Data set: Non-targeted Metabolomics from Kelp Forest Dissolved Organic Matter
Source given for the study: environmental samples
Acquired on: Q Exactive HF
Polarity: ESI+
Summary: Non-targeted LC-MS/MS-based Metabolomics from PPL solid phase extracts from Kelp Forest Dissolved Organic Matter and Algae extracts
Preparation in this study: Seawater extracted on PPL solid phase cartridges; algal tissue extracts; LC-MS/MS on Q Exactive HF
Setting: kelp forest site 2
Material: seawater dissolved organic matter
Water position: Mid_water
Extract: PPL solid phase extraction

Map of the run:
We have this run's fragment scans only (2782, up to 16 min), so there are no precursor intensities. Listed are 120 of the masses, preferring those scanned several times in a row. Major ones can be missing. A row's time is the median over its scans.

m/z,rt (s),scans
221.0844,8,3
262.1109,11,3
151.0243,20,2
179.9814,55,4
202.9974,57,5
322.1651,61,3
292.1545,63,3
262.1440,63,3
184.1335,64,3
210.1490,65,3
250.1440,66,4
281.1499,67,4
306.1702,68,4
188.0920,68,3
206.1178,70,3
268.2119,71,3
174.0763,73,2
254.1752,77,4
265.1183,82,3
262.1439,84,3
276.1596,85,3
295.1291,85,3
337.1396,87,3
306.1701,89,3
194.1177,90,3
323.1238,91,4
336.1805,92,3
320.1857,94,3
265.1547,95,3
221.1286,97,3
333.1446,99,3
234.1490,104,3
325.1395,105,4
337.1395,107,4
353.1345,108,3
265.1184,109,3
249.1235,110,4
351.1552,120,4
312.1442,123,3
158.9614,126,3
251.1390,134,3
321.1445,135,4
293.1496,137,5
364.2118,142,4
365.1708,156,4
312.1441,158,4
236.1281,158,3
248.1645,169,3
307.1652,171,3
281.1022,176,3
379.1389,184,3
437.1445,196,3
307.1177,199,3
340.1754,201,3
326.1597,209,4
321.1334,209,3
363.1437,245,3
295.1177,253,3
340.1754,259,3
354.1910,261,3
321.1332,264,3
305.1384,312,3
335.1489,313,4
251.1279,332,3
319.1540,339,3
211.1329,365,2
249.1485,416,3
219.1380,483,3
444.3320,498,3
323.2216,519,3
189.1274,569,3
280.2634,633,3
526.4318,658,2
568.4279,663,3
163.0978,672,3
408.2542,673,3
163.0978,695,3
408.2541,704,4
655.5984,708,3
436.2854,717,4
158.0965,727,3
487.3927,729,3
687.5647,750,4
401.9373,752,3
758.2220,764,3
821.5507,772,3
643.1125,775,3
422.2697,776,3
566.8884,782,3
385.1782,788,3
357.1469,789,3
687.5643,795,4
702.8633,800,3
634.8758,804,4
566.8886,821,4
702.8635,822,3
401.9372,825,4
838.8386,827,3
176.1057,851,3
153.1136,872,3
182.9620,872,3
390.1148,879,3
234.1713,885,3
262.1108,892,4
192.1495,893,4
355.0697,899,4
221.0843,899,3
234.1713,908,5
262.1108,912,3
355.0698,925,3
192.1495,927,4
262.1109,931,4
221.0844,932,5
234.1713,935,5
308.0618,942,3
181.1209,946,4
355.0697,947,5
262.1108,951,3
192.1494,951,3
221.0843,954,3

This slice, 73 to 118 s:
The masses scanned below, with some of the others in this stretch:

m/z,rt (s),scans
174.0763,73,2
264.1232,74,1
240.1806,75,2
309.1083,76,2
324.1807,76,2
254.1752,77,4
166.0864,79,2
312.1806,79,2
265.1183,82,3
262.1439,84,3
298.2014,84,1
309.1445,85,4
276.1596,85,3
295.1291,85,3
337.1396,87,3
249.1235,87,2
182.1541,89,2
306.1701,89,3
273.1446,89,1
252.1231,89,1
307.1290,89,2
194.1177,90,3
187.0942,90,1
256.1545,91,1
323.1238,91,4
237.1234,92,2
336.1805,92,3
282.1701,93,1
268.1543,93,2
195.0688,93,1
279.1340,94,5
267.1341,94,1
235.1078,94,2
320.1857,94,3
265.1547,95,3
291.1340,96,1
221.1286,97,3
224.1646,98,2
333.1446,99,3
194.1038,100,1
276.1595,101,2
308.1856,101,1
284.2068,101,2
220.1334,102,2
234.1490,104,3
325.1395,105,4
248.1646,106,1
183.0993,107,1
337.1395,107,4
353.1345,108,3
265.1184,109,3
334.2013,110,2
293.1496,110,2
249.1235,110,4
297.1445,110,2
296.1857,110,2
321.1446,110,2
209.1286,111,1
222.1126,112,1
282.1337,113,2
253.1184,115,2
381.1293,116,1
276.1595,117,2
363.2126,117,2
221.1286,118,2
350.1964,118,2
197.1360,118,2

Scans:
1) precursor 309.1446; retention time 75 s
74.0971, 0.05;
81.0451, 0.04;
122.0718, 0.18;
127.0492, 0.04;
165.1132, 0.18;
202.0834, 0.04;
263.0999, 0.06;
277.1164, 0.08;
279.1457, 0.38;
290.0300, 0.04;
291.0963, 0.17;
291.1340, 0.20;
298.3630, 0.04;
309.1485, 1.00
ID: Mass differences fit H2O to 291.1340. By mass alone: 122.0718 C6H8N3+, 81.0451 C4H5N2+, 74.0971 C4H12N+.

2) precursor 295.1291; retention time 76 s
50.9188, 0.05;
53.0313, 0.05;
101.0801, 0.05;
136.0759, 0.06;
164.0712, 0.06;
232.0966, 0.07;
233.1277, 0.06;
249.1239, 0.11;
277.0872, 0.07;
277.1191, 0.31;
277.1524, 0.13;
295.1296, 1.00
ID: Likely formula C14H18N2O5 ([M+H]+, ion C14H19N2O5+). (p = 0.95).
Peaks: 136.0759 C8H10NO+ | 164.0712 C9H10NO2+ | 232.0966 C13H14NO3+ | 249.1239 C13H17N2O3+ | 277.1191 C14H17N2O4+ | 295.1296 C14H19N2O5+ precursor

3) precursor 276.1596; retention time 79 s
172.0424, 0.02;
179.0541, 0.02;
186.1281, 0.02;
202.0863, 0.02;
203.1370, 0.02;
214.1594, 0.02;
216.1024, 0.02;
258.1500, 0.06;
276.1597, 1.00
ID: The ion is C16H22NO3+. (p = 0.99).
Peaks: 186.1281 C13H16N+ | 202.0863 C12H12NO2+ | 214.1594 C15H20N+ | 216.1024 C13H14NO2+ | 258.1500 C16H20NO2+ | 276.1597 C16H22NO3+ precursor

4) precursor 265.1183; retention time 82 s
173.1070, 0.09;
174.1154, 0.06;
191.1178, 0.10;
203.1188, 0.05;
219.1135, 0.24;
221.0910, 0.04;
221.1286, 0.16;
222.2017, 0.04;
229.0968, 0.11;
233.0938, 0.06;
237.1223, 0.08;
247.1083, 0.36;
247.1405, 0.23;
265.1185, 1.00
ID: The ion is C13H17N2O4+. (p = 1.00).
Peaks: 173.1070 C11H13N2+ | 174.1154 C11H14N2+• | 191.1178 C11H15N2O+ | 203.1188 C12H15N2O+ | 219.1135 C12H15N2O2+ | 221.1286 C12H17N2O2+ | 247.1083 C13H15N2O3+ | 265.1185 C13H17N2O4+ precursor

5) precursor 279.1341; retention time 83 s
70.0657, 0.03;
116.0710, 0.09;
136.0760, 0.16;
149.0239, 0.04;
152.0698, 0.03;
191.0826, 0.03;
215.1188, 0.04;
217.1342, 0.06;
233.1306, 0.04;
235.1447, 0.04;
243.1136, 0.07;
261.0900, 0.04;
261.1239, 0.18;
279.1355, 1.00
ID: Likely formula C14H18N2O4 ([M+H]+, ion C14H19N2O4+). (p = 0.72).
Structure candidates for C14H18N2O4 [M+H]+, most likely first: tyrosyl-proline, NC(Cc1ccc(O)cc1)C(=O)N1CCCC1C(=O)O (0.14) | NCCCC(NC(=O)C(=O)Cc1ccccc1)C(=O)O (in silico) (0.03) | not listed (0.83)
Peaks: 70.0657 C4H8N+ | 116.0710 C5H10NO2+ | 136.0760 C8H10NO+ | 149.0239 C8H5O3+ | 191.0826 C10H11N2O2+ | 215.1188 C13H15N2O+ | 217.1342 C13H17N2O+ | 235.1447 C13H19N2O2+ | 243.1136 C14H15N2O2+ | 261.1239 C14H17N2O3+ | 279.1355 C14H19N2O4+ precursor

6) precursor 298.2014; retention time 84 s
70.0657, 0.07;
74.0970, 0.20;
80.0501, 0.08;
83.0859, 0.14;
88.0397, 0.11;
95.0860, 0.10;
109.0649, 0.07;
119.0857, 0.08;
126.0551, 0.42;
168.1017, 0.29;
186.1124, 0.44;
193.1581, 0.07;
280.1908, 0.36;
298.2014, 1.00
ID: The ion is C16H28NO4+. (p = 1.00).
Peaks: 70.0657 C4H8N+ | 74.0970 C4H12N+ | 80.0501 C5H6N+ | 83.0859 C6H11+ | 88.0397 C3H6NO2+ | 95.0860 C7H11+ | 109.0649 C7H9O+ | 119.0857 C9H11+ | 126.0551 C6H8NO2+ | 168.1017 C9H14NO2+ | 186.1124 C9H16NO3+ | 280.1908 C16H26NO3+ | 298.2014 C16H28NO4+ precursor

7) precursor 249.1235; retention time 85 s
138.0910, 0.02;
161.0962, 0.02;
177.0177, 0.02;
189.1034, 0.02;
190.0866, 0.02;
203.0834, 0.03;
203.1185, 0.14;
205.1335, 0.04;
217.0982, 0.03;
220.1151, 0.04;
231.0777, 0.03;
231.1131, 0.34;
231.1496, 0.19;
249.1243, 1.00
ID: The ion is C13H17N2O3+. (p = 0.92).
Peaks: 138.0910 C8H12NO+ | 161.0962 C11H13O+ | 189.1034 C11H13N2O+ | 190.0866 C11H12NO2+ | 203.1185 C12H15N2O+ | 205.1335 C12H17N2O+ | 217.0982 C12H13N2O2+ | 231.1131 C13H15N2O2+ | 249.1243 C13H17N2O3+ precursor

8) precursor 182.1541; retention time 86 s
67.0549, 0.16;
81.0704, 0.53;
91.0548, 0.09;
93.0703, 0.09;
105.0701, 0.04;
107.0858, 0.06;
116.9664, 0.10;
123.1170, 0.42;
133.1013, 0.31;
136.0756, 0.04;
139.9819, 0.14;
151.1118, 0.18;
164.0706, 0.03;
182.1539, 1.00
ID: The ion is C11H20NO+. (p = 1.00).
Peaks: 67.0549 C5H7+ | 81.0704 C6H9+ | 91.0548 C7H7+ | 93.0703 C7H9+ | 105.0701 C8H9+ | 107.0858 C8H11+ | 123.1170 C9H15+ | 133.1013 C10H13+ | 151.1118 C10H15O+ | 182.1539 C11H20NO+ precursor

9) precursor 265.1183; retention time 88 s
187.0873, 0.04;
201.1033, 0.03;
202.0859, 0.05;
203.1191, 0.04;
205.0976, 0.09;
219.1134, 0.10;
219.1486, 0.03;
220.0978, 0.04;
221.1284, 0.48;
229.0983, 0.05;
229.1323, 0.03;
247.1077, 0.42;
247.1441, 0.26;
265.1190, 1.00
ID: The ion is C13H17N2O4+. (p = 0.99).
Peaks: 187.0873 C11H11N2O+ | 201.1033 C12H13N2O+ | 202.0859 C12H12NO2+ | 203.1191 C12H15N2O+ | 205.0976 C11H13N2O2+ | 219.1134 C12H15N2O2+ | 220.0978 C12H14NO3+ | 221.1284 C12H17N2O2+ | 229.0983 C13H13N2O2+ | 247.1077 C13H15N2O3+ | 265.1190 C13H17N2O4+ precursor

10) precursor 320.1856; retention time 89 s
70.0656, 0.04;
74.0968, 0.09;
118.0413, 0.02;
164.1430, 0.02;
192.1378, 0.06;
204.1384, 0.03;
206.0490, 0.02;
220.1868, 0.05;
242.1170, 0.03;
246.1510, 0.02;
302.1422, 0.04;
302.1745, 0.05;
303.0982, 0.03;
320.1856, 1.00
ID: The ion is C18H26NO4+.

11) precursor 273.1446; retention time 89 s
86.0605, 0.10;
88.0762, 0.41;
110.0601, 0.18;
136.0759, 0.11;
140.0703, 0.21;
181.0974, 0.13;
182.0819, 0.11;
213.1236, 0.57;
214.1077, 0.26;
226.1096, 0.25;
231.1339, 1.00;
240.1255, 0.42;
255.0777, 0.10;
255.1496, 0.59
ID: The ion is C12H21N2O5+. (p = 0.98).
Peaks: 86.0605 C4H8NO+ | 88.0762 C4H10NO+ | 110.0601 C6H8NO+ | 136.0759 C8H10NO+ | 140.0703 C7H10NO2+ | 181.0974 C9H13N2O2+ | 182.0819 C9H12NO3+ | 213.1236 C10H17N2O3+ | 214.1077 C10H16NO4+ | 231.1339 C10H19N2O4+

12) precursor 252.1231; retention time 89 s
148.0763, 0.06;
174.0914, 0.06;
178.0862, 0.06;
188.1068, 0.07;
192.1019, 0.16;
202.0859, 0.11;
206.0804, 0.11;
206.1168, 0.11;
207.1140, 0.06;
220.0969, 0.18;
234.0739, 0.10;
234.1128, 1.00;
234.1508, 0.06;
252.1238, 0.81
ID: Likely formula C13H17NO4 ([M+H]+, ion C13H18NO4+). (p = 0.86).
Peaks: 148.0763 C9H10NO+ | 174.0914 C11H12NO+ | 178.0862 C10H12NO2+ | 188.1068 C12H14NO+ | 192.1019 C11H14NO2+ | 202.0859 C12H12NO2+ | 220.0969 C12H14NO3+ | 234.1128 C13H16NO3+ | 252.1238 C13H18NO4+ precursor

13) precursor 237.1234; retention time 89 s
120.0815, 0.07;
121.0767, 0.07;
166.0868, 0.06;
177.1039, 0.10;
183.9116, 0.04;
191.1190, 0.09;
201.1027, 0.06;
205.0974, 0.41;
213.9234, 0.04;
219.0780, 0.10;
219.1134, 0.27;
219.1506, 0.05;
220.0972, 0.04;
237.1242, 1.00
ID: The ion is C12H17N2O3+. (p = 0.97).
Peaks: 120.0815 C8H10N+ | 121.0767 C7H9N2+ | 166.0868 C9H12NO2+ | 191.1190 C11H15N2O+ | 201.1027 C12H13N2O+ | 205.0974 C11H13N2O2+ | 219.1134 C12H15N2O2+ | 220.0972 C12H14NO3+ | 237.1242 C12H17N2O3+ precursor

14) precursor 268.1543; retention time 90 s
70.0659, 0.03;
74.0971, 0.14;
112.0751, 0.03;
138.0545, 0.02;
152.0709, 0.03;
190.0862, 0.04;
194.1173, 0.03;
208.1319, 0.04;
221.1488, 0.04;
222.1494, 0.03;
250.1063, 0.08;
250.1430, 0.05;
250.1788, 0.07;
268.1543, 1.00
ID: The ion is C14H22NO4+. (p = 0.92).
Structure candidates for C14H21NO4 [M+H]+, most likely first: Aspersitin, CCC(C)C(=O)C1=C(N)C(C)(O)C(=O)C(C)=C1OC (0.14) | not listed (0.86)
Peaks: 70.0659 C4H8N+ | 74.0971 C4H12N+ | 112.0751 C6H10NO+ | 138.0545 C7H8NO2+ | 152.0709 C8H10NO2+ | 190.0862 C11H12NO2+ | 194.1173 C11H16NO2+ | 222.1494 C13H20NO2+ | 268.1543 C14H22NO4+ precursor

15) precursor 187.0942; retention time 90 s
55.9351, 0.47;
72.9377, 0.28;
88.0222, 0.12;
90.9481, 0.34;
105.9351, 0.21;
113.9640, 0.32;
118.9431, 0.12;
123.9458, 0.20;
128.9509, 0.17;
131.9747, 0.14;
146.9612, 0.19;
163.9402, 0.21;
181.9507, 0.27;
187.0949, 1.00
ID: No confident match or formula.

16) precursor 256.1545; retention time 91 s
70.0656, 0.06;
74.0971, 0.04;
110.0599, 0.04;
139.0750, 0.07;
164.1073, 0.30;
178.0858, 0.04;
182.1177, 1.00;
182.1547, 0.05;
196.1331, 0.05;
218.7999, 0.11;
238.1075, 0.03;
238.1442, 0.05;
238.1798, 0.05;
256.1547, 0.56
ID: The ion is C13H22NO4+. (p = 0.99).
Peaks: 70.0656 C4H8N+ | 110.0599 C6H8NO+ | 139.0750 C8H11O2+ | 164.1073 C10H14NO+ | 178.0858 C10H12NO2+ | 182.1177 C10H16NO2+ | 182.1547 C11H20NO+ | 196.1331 C11H18NO2+ | 238.1442 C13H20NO3+ | 256.1547 C13H22NO4+ precursor

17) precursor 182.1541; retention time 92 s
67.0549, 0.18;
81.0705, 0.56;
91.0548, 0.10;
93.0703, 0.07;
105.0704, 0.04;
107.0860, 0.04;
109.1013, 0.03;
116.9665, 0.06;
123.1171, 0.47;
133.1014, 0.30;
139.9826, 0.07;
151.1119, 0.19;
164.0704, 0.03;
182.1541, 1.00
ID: The ion is C11H20NO+. (p = 1.00).
Peaks: 67.0549 C5H7+ | 81.0705 C6H9+ | 91.0548 C7H7+ | 93.0703 C7H9+ | 105.0704 C8H9+ | 107.0860 C8H11+ | 109.1013 C8H13+ | 123.1171 C9H15+ | 133.1014 C10H13+ | 151.1119 C10H15O+ | 182.1541 C11H20NO+ precursor

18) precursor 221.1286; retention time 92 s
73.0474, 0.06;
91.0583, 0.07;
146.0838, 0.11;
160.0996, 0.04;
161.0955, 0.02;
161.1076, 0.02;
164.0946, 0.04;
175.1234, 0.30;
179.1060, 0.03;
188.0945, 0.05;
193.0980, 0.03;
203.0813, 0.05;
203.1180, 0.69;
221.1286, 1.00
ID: The ion is C12H17N2O2+. (p = 1.00).
Peaks: 146.0838 C9H10N2+• | 175.1234 C11H15N2+ | 203.1180 C12H15N2O+ | 221.1286 C12H17N2O2+ precursor

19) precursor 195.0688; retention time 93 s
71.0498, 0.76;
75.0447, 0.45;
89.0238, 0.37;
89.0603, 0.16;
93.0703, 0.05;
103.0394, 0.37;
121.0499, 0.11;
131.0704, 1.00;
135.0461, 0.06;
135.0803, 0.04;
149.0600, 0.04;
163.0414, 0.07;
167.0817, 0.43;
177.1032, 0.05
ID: Likely formula C7H14O4S ([M+H]+, ion C7H15O4S+). (p = 0.79).
Peaks: 71.0498 C4H7O+ | 75.0447 C3H7O2+ | 89.0238 C3H5O3+ | 89.0603 C4H9O2+ | 93.0703 C7H9+ | 103.0394 C4H7O3+ | 121.0499 C4H9O4+ | 131.0704 C6H11O3+

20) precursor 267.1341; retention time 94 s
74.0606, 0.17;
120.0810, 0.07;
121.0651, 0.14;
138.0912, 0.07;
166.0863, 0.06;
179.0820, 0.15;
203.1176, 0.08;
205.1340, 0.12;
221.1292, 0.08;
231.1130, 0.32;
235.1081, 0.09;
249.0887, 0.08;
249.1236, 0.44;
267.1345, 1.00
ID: Likely formula C13H18N2O4 ([M+H]+, ion C13H19N2O4+). (p = 0.82).
Peaks: 74.0606 C3H8NO+ | 120.0810 C8H10N+ | 121.0651 C8H9O+ | 138.0912 C8H12NO+ | 166.0863 C9H12NO2+ | 179.0820 C9H11N2O2+ | 203.1176 C12H15N2O+ | 205.1340 C12H17N2O+ | 221.1292 C12H17N2O2+ | 231.1130 C13H15N2O2+ | 235.1081 C12H15N2O3+ | 249.1236 C13H17N2O3+ | 267.1345 C13H19N2O4+ precursor

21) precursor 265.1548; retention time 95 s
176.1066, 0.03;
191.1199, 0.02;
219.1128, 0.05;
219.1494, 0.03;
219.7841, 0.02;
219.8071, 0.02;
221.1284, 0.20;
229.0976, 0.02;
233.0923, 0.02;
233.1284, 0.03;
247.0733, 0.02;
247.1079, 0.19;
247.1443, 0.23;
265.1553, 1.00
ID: The ion is C14H21N2O3+. (p = 0.99).
Peaks: 176.1066 C11H14NO+ | 219.1128 C12H15N2O2+ | 219.1494 C13H19N2O+ | 221.1284 C12H17N2O2+ | 233.1284 C13H17N2O2+ | 247.1443 C14H19N2O2+ | 265.1553 C14H21N2O3+ precursor

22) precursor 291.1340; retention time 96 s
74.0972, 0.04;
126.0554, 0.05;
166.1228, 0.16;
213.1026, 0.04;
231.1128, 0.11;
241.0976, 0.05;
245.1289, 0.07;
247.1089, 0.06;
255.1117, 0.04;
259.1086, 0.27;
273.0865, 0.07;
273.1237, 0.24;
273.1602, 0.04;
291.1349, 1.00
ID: The ion is C15H19N2O4+. (p = 0.99).
Peaks: 74.0972 C4H12N+ | 126.0554 C6H8NO2+ | 166.1228 C10H16NO+ | 213.1026 C13H13N2O+ | 231.1128 C13H15N2O2+ | 241.0976 C14H13N2O2+ | 245.1289 C14H17N2O2+ | 247.1089 C13H15N2O3+ | 259.1086 C14H15N2O3+ | 273.1237 C15H17N2O3+ | 291.1349 C15H19N2O4+ precursor

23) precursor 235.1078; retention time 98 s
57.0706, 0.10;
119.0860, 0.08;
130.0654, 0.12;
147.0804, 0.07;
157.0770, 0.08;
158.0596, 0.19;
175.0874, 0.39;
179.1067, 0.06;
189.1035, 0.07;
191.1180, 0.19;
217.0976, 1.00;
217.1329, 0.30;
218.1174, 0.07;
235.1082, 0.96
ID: The ion is C12H15N2O3+. (p = 1.00).
Peaks: 57.0706 C4H9+ | 119.0860 C9H11+ | 130.0654 C9H8N+ | 147.0804 C10H11O+ | 157.0770 C10H9N2+ | 158.0596 C10H8NO+ | 175.0874 C10H11N2O+ | 179.1067 C11H15O2+ | 189.1035 C11H13N2O+ | 191.1180 C11H15N2O+ | 217.0976 C12H13N2O2+ | 235.1082 C12H15N2O3+ precursor

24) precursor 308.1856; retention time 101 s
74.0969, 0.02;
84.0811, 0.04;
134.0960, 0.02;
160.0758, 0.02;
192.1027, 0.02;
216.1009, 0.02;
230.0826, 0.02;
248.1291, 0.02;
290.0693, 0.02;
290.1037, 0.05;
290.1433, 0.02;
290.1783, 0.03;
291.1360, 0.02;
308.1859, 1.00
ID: Ion formula probably C17H26NO4+.

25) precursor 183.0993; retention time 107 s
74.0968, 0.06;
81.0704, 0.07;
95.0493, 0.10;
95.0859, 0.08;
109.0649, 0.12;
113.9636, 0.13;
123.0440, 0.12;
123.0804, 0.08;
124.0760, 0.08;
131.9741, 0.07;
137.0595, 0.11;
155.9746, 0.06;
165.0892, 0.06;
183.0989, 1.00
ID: Ion formula probably C6H11N6O+.

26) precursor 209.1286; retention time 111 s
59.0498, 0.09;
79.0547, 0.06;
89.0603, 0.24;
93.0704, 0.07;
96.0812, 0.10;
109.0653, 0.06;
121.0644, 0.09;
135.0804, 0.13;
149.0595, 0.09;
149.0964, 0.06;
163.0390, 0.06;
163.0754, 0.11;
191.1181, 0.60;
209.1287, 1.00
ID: The ion is C11H17N2O2+. This scan alone may not settle the call. (p = 0.97).
Peaks: 59.0498 C3H7O+ | 79.0547 C6H7+ | 93.0704 C7H9+ | 96.0812 C6H10N+ | 109.0653 C7H9O+ | 121.0644 C8H9O+ | 135.0804 C9H11O+ | 149.0595 C9H9O2+ | 149.0964 C10H13O+ | 163.0754 C10H11O2+ | 191.1181 C11H15N2O+ | 209.1287 C11H17N2O2+ precursor

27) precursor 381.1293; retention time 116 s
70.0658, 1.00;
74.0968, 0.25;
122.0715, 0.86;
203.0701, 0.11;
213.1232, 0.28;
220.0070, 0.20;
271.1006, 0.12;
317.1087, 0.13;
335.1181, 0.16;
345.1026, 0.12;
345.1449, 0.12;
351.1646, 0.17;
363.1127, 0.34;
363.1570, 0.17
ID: By mass alone: 122.0715 C6H8N3+, 74.0968 C4H12N+.

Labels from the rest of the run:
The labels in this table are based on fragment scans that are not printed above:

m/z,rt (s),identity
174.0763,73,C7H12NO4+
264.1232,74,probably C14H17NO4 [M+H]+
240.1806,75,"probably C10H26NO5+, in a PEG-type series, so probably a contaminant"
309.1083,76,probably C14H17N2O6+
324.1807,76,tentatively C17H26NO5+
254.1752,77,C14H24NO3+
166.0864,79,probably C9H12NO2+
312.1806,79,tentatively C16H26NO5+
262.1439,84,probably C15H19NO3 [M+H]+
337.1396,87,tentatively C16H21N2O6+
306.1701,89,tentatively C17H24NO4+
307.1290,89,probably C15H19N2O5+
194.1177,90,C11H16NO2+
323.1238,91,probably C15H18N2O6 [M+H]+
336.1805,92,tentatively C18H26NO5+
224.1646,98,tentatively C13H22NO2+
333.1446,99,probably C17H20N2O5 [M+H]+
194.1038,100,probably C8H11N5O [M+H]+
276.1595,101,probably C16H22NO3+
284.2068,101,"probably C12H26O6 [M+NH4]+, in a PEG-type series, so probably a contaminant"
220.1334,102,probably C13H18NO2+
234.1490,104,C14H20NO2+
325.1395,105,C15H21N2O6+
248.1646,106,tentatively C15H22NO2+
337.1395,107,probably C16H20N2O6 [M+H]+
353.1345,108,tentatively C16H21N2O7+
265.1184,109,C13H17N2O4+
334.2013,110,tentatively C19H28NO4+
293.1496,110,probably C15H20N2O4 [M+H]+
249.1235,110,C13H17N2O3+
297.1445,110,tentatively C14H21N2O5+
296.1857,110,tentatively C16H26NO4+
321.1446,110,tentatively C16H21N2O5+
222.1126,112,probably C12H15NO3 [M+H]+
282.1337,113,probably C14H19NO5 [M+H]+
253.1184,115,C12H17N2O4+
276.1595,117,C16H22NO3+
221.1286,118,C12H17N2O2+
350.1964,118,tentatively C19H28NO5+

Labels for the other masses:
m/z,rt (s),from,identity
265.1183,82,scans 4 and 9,C13H17N2O4+
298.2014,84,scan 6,C16H28NO4+
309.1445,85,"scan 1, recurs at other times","unlabelled (perhaps background, or a peak's tail)"
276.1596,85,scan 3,C16H22NO3+
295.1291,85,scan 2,probably C14H18N2O5 [M+H]+
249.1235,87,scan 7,C13H17N2O3+
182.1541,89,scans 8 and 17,C11H20NO+
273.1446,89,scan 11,C12H21N2O5+
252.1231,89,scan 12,probably C13H17NO4 [M+H]+
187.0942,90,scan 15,unlabelled
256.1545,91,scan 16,C13H22NO4+
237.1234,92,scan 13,C12H17N2O3+
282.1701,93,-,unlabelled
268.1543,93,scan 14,C14H22NO4+
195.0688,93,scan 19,probably C7H14O4S [M+H]+
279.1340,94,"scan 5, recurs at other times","probably C14H18N2O4 [M+H]+ (perhaps background, or a peak's tail)"
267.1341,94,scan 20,probably C13H18N2O4 [M+H]+
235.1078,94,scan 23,C12H15N2O3+
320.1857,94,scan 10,probably C18H26NO4+
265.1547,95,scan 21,C14H21N2O3+
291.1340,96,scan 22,C15H19N2O4+
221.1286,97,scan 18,C12H17N2O2+
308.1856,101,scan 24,tentatively C17H26NO4+
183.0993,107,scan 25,tentatively C6H11N6O+
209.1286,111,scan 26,probably C11H17N2O2+
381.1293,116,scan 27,unlabelled
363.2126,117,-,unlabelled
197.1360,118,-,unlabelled